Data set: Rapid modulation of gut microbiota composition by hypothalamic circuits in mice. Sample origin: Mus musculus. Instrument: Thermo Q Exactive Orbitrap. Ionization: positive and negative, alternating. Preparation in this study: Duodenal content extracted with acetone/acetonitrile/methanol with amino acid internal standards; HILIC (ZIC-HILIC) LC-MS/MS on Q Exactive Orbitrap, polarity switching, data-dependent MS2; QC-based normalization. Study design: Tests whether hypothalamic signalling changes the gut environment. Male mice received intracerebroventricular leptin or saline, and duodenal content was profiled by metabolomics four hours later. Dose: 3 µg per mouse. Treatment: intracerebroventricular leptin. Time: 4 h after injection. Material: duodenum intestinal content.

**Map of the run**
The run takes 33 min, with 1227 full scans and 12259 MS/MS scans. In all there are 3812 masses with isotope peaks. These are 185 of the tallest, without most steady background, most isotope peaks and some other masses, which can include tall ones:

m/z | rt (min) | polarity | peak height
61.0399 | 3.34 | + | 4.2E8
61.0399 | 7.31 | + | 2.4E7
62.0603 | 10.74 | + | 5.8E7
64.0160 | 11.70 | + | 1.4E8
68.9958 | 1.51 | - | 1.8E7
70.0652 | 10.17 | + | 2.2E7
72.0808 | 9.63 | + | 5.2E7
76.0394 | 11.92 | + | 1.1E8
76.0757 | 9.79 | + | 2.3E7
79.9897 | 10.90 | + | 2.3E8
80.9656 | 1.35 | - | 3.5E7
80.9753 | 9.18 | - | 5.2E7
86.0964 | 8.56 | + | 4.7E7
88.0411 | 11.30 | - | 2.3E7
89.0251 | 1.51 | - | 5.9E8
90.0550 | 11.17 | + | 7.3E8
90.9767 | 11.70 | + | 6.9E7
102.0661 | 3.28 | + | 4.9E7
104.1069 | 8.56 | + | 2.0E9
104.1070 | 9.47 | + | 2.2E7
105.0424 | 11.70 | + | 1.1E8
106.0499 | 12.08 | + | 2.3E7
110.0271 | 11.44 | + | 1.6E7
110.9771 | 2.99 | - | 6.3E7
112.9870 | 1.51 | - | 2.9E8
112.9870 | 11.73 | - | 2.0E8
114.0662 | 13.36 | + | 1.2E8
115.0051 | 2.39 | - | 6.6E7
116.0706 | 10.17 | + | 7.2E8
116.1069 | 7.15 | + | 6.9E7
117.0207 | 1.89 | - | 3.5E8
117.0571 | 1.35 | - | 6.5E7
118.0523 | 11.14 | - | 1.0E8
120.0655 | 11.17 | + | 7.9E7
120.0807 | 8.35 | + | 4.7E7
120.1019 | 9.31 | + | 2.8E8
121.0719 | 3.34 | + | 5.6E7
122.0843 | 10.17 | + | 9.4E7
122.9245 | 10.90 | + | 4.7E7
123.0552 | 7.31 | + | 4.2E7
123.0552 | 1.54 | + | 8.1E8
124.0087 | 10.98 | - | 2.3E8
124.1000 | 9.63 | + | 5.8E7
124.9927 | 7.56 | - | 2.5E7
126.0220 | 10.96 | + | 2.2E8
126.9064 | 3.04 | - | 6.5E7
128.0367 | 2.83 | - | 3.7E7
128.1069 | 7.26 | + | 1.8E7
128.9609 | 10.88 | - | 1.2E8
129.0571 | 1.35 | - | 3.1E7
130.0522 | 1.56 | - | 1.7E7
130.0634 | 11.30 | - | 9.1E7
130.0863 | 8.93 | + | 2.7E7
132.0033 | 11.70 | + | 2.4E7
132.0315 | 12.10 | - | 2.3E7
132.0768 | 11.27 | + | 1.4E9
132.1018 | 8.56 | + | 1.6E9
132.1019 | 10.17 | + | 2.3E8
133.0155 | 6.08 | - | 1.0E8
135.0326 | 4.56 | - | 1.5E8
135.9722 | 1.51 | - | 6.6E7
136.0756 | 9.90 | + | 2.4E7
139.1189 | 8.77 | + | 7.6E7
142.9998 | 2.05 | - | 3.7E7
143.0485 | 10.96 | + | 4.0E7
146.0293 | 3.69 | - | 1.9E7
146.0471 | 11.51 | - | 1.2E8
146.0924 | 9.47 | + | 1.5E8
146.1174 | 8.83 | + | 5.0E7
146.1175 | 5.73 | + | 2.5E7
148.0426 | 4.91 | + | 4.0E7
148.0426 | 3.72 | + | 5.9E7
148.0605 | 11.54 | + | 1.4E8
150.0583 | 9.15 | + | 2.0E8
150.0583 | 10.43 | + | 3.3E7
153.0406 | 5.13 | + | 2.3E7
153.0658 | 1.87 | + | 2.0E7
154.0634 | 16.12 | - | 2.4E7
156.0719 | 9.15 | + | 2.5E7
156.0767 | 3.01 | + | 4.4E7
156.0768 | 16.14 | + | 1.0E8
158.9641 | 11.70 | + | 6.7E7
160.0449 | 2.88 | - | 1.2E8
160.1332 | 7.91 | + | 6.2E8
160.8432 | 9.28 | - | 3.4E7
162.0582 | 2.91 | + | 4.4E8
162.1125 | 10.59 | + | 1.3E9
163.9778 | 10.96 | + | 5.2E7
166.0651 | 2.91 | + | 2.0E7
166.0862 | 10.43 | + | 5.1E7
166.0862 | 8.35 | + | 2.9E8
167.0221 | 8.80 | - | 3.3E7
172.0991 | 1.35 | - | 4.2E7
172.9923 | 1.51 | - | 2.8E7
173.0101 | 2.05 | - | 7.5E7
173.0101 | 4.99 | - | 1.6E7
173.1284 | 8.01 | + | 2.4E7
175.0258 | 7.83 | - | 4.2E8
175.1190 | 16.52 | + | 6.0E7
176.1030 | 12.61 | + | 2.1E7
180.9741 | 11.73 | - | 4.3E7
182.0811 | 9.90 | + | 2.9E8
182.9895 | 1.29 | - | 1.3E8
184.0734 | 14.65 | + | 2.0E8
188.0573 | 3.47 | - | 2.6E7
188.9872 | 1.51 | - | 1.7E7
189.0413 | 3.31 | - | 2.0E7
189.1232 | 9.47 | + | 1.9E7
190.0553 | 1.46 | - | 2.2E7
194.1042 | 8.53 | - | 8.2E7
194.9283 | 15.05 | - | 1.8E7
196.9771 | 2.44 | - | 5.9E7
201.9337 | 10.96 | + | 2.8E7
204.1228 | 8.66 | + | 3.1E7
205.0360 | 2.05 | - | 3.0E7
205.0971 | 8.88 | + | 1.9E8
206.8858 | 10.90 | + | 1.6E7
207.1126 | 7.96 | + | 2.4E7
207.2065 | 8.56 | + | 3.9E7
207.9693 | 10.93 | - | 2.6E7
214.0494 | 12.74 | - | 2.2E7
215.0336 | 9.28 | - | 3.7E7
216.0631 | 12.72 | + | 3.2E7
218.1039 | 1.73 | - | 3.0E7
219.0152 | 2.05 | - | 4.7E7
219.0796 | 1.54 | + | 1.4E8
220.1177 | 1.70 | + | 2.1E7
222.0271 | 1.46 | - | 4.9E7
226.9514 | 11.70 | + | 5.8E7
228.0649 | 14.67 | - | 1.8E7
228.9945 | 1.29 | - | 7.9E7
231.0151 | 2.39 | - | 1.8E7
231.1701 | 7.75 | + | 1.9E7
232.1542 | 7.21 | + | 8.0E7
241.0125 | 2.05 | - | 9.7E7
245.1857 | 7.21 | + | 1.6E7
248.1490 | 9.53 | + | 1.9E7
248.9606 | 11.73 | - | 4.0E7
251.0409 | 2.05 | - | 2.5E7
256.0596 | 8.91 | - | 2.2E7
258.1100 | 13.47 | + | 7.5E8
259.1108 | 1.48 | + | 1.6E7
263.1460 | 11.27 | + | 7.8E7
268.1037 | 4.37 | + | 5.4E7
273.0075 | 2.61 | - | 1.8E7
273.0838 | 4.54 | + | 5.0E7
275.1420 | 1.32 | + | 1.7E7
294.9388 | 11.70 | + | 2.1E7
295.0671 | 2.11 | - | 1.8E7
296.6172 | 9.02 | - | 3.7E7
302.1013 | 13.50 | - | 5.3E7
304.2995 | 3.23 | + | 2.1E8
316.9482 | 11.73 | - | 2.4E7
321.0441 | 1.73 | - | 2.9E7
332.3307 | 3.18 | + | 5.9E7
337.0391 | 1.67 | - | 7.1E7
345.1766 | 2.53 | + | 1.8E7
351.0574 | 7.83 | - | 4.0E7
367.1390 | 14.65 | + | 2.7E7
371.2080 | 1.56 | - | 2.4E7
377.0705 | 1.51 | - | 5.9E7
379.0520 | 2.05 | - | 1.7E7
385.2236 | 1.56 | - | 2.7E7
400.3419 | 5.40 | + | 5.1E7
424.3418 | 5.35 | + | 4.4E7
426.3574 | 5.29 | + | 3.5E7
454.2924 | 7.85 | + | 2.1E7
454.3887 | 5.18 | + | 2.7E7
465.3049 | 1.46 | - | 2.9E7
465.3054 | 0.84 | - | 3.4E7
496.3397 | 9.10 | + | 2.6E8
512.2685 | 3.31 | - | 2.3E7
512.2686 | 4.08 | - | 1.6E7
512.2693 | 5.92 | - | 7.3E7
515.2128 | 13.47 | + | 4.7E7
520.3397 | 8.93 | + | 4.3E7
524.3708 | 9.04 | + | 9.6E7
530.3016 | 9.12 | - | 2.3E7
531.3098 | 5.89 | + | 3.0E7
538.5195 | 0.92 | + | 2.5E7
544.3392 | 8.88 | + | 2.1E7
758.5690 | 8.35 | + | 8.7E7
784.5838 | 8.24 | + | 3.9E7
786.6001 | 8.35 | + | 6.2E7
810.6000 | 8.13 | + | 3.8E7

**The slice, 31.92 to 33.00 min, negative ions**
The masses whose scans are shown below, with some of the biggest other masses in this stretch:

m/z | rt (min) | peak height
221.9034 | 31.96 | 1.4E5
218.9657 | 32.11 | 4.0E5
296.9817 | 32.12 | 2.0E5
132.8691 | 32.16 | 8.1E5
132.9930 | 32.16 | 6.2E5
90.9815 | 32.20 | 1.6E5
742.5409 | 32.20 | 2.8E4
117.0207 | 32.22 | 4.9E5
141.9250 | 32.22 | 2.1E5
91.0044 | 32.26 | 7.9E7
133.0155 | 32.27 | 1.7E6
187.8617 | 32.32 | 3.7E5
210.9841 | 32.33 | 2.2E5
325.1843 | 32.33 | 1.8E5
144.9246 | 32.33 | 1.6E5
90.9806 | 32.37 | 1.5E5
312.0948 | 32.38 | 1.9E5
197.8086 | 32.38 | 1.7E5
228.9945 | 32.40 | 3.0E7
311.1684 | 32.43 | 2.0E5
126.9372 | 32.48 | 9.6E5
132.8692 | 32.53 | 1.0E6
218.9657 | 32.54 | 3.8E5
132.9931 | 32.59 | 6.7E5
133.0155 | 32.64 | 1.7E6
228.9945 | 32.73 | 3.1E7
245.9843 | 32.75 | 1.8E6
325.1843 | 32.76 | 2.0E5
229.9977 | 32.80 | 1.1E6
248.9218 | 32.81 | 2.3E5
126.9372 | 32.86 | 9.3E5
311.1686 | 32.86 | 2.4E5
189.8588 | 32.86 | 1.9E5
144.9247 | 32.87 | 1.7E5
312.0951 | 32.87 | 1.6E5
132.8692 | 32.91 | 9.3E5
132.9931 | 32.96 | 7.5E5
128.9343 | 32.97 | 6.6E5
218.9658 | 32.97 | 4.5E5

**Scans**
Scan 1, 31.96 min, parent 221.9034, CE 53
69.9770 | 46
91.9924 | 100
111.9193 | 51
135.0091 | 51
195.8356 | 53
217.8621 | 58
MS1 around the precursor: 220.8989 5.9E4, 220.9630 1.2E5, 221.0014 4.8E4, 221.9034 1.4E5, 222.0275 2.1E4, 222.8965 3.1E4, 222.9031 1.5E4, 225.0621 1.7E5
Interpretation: Reads as inorganic or metal-containing ion.

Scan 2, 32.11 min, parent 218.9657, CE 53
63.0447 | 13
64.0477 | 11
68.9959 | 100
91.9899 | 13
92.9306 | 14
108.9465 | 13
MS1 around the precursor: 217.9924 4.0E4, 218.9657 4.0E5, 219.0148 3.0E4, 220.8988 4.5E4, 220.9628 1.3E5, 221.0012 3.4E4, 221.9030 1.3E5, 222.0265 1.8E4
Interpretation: [M+Cl]- of C3H2F6O2, probably 1,1,1,3,3,3-hexafluoropropane-2,2-diol, OC(O)(C(F)(F)F)C(F)(F)F. A better scan would help confirm this.
Possible structures for C3H2F6O2 [M+Cl]- (probability): 75% 1,1,1,3,3,3-hexafluoropropane-2,2-diol, OC(O)(C(F)(F)F)C(F)(F)F | 25% not listed
Fragment ions: 68.9959 CF3-

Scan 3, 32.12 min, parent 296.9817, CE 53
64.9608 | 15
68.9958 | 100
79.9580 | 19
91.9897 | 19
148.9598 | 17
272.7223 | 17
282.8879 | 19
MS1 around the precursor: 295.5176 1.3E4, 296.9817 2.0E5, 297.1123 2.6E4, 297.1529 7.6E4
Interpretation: The ion is C5H4F6NaO6-. This ion alone may not settle the call.

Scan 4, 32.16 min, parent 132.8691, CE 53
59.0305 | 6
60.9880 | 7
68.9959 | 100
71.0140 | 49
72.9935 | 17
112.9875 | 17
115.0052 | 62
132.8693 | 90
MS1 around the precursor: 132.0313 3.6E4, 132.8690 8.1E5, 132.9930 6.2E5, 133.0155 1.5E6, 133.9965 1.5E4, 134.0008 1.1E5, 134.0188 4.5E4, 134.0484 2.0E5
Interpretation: No confident formula. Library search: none. The spectrum may be mixed.

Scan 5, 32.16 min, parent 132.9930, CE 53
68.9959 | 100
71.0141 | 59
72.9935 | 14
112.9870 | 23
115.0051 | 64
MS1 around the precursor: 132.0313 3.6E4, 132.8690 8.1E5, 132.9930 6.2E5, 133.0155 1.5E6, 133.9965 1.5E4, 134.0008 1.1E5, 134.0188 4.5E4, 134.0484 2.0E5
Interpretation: Fragments with one fitting formula: 71.0141 C3H3O2-. No confident formula. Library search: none. The spectrum may be mixed.

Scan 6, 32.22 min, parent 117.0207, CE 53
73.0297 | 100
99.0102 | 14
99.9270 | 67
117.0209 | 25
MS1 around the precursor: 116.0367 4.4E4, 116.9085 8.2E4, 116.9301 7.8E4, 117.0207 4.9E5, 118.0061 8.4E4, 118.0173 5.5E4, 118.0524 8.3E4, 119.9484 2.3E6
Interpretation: Reads as inorganic or metal-containing ion. A better scan would help confirm this.

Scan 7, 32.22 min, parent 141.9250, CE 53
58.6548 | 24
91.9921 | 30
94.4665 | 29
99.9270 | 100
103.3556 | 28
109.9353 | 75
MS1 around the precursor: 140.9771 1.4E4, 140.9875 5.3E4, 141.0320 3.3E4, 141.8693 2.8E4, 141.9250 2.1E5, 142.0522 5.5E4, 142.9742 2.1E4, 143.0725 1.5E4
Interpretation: Reads as inorganic or metal-containing ion. A better scan would help confirm this.

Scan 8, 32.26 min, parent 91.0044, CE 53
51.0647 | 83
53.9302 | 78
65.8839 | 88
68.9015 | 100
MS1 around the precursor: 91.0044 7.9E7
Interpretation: Reads as inorganic or metal-containing ion.

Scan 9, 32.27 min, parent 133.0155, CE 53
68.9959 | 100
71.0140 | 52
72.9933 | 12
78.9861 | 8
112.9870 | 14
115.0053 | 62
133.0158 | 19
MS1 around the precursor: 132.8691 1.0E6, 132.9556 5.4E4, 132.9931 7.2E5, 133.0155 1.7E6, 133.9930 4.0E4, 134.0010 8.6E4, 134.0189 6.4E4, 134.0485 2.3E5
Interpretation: Best ion formula, uncertain: C5HN4O-. A better scan would help confirm this. The spectrum may be mixed.

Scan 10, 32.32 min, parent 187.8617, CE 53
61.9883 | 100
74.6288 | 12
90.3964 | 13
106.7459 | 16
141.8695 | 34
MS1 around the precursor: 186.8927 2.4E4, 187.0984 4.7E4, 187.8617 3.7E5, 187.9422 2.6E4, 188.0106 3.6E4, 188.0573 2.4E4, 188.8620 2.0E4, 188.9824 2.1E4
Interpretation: Reads as inorganic or metal-containing ion.

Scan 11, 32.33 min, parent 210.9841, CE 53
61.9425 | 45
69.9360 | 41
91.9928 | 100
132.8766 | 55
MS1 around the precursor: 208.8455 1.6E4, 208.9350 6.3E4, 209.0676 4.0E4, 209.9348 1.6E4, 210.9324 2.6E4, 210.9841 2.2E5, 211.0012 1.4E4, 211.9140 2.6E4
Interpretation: Reads as inorganic or metal-containing ion.

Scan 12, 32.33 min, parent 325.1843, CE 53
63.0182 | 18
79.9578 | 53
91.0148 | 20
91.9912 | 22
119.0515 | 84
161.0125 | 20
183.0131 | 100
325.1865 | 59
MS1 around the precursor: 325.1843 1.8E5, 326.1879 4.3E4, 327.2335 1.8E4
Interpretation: C18H29O3S-; most likely C18H30O3S as [M-H]-. No structure assigned. Class: Benzene and substituted derivatives.
Possible structures for C18H30O3S [M-H]- (probability): 7% 4-dodecan-3-ylbenzenesulfonic acid, CCCCCCCCCC(CC)c1ccc(S(=O)(=O)O)cc1 | 4% 4-dodecan-5-ylbenzenesulfonic acid, CCCCCCCC(CCCC)c1ccc(S(=O)(=O)O)cc1 | 4% 4-dodecan-2-ylbenzenesulfonic acid, CCCCCCCCCCC(C)c1ccc(S(=O)(=O)O)cc1 | 4% 4-dodecan-4-ylbenzenesulfonic acid, CCCCCCCCC(CCC)c1ccc(S(=O)(=O)O)cc1 | 4% 4-dodecan-6-ylbenzenesulfonic acid, CCCCCCC(CCCCC)c1ccc(S(=O)(=O)O)cc1 | 77% not listed
Fragment ions: 183.0131 C8H7O3S- | 325.1865 C18H29O3S- precursor

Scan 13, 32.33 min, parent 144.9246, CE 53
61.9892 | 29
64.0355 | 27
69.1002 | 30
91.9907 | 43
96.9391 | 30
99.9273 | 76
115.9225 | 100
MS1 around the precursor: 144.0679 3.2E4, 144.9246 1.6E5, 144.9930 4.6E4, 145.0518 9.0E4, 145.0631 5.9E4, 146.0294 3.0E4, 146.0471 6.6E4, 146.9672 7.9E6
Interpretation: Reads as inorganic or metal-containing ion. A better scan would help confirm this. The spectrum may be mixed.

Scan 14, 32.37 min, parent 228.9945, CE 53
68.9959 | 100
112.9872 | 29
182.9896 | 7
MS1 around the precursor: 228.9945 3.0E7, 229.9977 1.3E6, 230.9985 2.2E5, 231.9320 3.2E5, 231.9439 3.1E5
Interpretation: Best ion formula, uncertain: C4H3F6O4-.
Fragment ions: 68.9959 CF3- | 182.9896 C3HF6O2-

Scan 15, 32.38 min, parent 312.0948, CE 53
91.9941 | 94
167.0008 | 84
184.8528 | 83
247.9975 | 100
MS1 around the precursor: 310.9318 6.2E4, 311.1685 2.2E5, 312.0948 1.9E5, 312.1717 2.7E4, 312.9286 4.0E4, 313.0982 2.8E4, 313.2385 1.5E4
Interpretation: Best ion formula, uncertain: C11H14N5O6-. A better scan would help confirm this. Much of the strong signal is not assigned to this ion.

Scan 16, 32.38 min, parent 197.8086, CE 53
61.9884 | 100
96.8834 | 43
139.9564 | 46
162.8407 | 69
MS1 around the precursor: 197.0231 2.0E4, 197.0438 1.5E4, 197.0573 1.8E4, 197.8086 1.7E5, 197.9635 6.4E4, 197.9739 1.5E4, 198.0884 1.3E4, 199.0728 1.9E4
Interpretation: Reads as inorganic or metal-containing ion.

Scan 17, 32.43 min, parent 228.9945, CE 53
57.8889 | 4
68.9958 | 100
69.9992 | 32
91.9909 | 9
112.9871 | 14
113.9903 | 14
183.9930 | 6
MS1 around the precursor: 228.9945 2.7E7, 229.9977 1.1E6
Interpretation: The ion is C4H3F6O4-. A better scan would help confirm this.
Fragment ions: 68.9958 CF3-

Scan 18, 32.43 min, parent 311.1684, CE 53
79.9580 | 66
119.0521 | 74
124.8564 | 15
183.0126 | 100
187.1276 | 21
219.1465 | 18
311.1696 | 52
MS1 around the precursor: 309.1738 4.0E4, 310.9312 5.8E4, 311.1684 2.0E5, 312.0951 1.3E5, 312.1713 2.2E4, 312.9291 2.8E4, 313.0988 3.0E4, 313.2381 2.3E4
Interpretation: C17H27O3S-; most likely C17H28O3S as [M-H]-. No structure assigned. Class: Benzene and substituted derivatives.
Possible structures for C17H28O3S [M-H]- (probability): 11% C11-LAS, CCCCCCC(CCCC)c1ccc(S(=O)(=O)O)cc1 | 7% 4-undecan-3-ylbenzenesulfonic acid, CCCCCCCCC(CC)c1ccc(S(=O)(=O)O)cc1 | 5% 4-undecan-6-ylbenzenesulfonic acid, CCCCCC(CCCCC)c1ccc(S(=O)(=O)O)cc1 | 5% 4-undecan-4-ylbenzenesulfonic acid, CCCCCCCC(CCC)c1ccc(S(=O)(=O)O)cc1 (in silico) | 72% not listed
Fragment ions: 183.0126 C8H7O3S- | 311.1696 C17H27O3S- precursor

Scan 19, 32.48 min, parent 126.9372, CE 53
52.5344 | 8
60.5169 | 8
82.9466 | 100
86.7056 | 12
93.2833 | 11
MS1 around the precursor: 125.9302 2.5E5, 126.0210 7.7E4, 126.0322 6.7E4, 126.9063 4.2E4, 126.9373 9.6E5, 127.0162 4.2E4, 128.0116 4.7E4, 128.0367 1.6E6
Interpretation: Reads as inorganic or metal-containing ion. A better scan would help confirm this.

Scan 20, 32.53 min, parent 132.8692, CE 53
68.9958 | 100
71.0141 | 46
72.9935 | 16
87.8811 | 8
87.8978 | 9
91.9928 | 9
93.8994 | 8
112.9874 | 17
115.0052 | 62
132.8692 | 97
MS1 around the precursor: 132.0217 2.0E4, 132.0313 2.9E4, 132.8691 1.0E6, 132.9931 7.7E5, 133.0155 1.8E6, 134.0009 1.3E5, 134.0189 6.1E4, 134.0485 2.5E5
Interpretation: No confident formula. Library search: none. The spectrum may be mixed.

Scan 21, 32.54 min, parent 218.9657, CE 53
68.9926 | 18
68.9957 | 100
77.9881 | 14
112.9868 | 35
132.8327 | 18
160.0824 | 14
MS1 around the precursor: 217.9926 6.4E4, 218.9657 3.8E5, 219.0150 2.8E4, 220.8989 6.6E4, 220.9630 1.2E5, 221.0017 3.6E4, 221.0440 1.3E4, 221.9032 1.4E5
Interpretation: [M+Cl]- of C3H2F6O2, probably 1,1,1,3,3,3-hexafluoropropane-2,2-diol, OC(O)(C(F)(F)F)C(F)(F)F. A better scan would help confirm this.
Possible structures for C3H2F6O2 [M+Cl]- (probability): 76% 1,1,1,3,3,3-hexafluoropropane-2,2-diol, OC(O)(C(F)(F)F)C(F)(F)F | 24% not listed
Fragment ions: 68.9957 CF3-

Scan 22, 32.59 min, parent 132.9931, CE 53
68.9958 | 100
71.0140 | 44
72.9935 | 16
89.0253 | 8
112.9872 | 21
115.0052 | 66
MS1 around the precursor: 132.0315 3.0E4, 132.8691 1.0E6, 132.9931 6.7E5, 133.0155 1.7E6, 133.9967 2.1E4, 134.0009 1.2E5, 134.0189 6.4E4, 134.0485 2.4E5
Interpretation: Fragments with one fitting formula: 71.0140 C3H3O2-. No confident formula. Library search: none. The spectrum may be mixed.

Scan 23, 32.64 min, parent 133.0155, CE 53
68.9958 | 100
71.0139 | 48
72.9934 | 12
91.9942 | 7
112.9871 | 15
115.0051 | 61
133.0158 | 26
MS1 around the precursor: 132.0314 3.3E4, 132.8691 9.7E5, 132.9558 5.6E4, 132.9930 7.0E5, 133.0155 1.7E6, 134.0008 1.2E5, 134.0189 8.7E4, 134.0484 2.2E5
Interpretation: Precursor loses H2O to 115.0051. Fragments with one fitting formula: 72.9934 C2HO3-, 71.0139 C3H3O2-. No confident formula. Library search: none. The spectrum may be mixed.

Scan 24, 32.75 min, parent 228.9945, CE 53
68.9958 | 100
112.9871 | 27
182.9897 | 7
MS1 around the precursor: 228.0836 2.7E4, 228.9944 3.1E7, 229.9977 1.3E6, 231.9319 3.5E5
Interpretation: Best ion formula, uncertain: C4H3F6O4-.
Fragment ions: 68.9958 CF3- | 182.9897 C3HF6O2-

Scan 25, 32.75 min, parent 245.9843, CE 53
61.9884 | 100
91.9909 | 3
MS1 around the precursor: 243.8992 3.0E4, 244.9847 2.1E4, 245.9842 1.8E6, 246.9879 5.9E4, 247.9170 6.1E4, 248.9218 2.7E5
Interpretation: Tentative formulas, best first: C4H9NO7PS-, score 0.36. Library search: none.

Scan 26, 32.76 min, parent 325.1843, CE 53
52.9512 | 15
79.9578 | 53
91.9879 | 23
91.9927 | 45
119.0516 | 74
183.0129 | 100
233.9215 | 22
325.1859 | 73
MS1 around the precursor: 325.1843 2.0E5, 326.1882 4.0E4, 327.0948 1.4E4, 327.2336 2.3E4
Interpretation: Best ion formula, uncertain: C18H29O3S-. A better scan would help confirm this.

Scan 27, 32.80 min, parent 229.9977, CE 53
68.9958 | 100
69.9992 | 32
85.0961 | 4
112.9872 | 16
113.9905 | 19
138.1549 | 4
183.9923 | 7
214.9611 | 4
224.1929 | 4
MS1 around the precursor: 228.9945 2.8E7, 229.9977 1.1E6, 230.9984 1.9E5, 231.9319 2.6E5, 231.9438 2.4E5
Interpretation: Best ion formula, uncertain: C4H3F6O4-. What was isolated is the M+1 isotope of that ion.

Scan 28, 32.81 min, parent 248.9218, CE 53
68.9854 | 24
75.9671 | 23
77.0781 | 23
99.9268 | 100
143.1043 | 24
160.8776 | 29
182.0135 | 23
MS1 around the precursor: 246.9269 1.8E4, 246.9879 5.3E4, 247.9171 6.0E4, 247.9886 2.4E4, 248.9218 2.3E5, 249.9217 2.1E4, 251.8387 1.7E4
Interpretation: Reads as inorganic or metal-containing ion.

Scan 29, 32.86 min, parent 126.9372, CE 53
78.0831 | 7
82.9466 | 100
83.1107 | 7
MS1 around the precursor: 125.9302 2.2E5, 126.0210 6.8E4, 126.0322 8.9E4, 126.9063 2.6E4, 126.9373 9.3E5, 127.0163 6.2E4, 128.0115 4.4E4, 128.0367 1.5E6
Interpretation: Reads as inorganic or metal-containing ion. A better scan would help confirm this.

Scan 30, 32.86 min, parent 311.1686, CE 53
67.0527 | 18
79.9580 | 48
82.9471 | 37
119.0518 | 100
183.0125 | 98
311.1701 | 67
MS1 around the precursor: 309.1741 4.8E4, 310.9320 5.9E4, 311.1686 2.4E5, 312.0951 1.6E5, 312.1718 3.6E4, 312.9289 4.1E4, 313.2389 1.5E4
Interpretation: The ion is C17H27O3S-.

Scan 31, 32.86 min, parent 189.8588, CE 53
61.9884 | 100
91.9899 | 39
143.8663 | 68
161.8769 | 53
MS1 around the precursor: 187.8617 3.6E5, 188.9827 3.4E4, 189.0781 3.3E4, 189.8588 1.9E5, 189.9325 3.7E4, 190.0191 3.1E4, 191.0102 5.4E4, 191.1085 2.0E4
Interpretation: Reads as inorganic or metal-containing ion. A better scan would help confirm this.

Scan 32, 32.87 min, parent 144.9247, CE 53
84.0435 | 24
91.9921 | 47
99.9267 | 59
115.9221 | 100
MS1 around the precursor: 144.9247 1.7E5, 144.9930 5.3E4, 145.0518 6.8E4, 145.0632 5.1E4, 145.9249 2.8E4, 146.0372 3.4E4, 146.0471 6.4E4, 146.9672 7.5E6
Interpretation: Reads as inorganic or metal-containing ion. A better scan would help confirm this. The spectrum may be mixed.

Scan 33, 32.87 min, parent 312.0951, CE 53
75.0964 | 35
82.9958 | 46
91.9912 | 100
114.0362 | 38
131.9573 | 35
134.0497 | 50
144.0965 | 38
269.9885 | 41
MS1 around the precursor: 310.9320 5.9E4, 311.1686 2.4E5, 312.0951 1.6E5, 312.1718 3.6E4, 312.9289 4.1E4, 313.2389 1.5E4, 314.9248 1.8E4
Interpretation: Best ion formula, uncertain: C11H14N5O6-. A better scan would help confirm this. Much of the strong signal is not assigned to this ion.

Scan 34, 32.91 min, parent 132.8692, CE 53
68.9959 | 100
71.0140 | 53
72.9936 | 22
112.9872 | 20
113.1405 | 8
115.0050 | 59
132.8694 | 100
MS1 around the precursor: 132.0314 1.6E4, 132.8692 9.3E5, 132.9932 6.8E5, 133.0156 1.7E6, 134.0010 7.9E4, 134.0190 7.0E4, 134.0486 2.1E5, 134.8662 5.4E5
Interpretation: No confident formula. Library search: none. The spectrum may be mixed.

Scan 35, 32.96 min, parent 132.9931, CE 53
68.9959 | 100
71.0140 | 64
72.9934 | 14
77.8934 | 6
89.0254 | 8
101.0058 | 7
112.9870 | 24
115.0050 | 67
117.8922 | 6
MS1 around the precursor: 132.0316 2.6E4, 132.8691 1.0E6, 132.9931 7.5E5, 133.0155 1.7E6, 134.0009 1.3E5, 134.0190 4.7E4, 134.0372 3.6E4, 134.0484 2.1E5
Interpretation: Fragments with one fitting formula: 71.0140 C3H3O2-. No confident formula. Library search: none. The spectrum may be mixed.

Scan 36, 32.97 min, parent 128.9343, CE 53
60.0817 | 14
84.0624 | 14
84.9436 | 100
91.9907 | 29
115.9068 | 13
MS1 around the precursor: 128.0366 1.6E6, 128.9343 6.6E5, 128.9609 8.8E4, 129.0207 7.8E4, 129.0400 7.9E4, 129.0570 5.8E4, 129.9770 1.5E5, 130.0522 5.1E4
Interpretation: Precursor loses CO2 to 84.9436. No confident formula. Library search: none.

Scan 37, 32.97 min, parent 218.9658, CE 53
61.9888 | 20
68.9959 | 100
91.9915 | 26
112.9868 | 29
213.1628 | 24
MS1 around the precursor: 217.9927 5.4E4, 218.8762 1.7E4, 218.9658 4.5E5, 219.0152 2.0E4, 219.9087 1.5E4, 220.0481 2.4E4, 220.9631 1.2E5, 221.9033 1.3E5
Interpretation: Best ion formula, uncertain: C3H2ClF6O2-. A better scan would help confirm this.
Fragment ions: 68.9959 CF3-

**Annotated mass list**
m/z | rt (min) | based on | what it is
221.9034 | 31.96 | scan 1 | probably an inorganic or metal-containing ion
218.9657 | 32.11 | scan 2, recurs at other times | likely 1,1,1,3,3,3-hexafluoropropane-2,2-diol, C3H2F6O2 [M+Cl]-, usually a lab contaminant (perhaps background, or a peak's tail)
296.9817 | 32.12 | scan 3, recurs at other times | probably C5H4F6NaO6- (perhaps background, or a peak's tail)
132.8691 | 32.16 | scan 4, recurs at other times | unknown (perhaps background, or a peak's tail)
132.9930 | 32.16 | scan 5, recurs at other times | unknown (perhaps background, or a peak's tail)
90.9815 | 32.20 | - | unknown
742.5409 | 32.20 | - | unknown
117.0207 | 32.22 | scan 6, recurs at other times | probably an inorganic or metal-containing ion (perhaps background, or a peak's tail)
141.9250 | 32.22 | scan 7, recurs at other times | probably an inorganic or metal-containing ion (perhaps background, or a peak's tail)
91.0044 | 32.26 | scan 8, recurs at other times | probably an inorganic or metal-containing ion (perhaps background, or a peak's tail)
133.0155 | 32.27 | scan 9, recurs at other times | tentatively C5HN4O- (the spectrum may be mixed) (perhaps background, or a peak's tail)
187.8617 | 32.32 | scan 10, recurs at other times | probably an inorganic or metal-containing ion (perhaps background, or a peak's tail)
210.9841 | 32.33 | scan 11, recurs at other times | probably an inorganic or metal-containing ion (perhaps background, or a peak's tail)
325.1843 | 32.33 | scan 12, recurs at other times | probably C18H30O3S [M-H]- (perhaps background, or a peak's tail)
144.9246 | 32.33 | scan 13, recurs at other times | probably an inorganic or metal-containing ion (perhaps background, or a peak's tail)
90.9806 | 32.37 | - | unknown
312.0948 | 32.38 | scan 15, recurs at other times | tentatively C11H14N5O6- (the spectrum may be mixed) (perhaps background, or a peak's tail)
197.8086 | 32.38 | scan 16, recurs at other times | probably an inorganic or metal-containing ion (perhaps background, or a peak's tail)
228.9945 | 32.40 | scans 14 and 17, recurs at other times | tentatively C4H3F6O4- (perhaps background, or a peak's tail)
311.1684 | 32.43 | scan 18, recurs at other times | probably C17H28O3S [M-H]- (perhaps background, or a peak's tail)
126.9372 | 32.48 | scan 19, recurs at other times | probably an inorganic or metal-containing ion (perhaps background, or a peak's tail)
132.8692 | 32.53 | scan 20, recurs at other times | unknown (perhaps background, or a peak's tail)
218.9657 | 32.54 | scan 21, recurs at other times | likely 1,1,1,3,3,3-hexafluoropropane-2,2-diol, C3H2F6O2 [M+Cl]-, usually a lab contaminant (perhaps background, or a peak's tail)
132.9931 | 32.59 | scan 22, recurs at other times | unknown (perhaps background, or a peak's tail)
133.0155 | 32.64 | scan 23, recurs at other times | unknown (perhaps background, or a peak's tail)
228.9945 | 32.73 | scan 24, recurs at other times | tentatively C4H3F6O4- (perhaps background, or a peak's tail)
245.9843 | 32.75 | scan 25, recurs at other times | unknown (perhaps background, or a peak's tail)
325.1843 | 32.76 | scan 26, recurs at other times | tentatively C18H29O3S- (perhaps background, or a peak's tail)
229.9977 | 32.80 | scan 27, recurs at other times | perhaps an isotope peak of C4H3F6O4- (perhaps background, or a peak's tail)
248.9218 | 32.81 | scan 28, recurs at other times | probably an inorganic or metal-containing ion (perhaps background, or a peak's tail)
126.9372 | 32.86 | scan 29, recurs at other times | probably an inorganic or metal-containing ion (perhaps background, or a peak's tail)
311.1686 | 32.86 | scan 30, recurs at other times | probably C17H27O3S- (perhaps background, or a peak's tail)
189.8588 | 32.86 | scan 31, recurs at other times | probably an inorganic or metal-containing ion (perhaps background, or a peak's tail)
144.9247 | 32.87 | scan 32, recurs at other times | probably an inorganic or metal-containing ion (perhaps background, or a peak's tail)
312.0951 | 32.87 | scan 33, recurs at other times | tentatively C11H14N5O6- (the spectrum may be mixed) (perhaps background, or a peak's tail)
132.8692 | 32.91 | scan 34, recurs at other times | unknown (perhaps background, or a peak's tail)
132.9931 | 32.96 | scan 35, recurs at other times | unknown (perhaps background, or a peak's tail)
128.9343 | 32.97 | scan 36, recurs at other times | unknown (perhaps background, or a peak's tail)
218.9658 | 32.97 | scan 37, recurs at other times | tentatively C3H2ClF6O2- (perhaps background, or a peak's tail)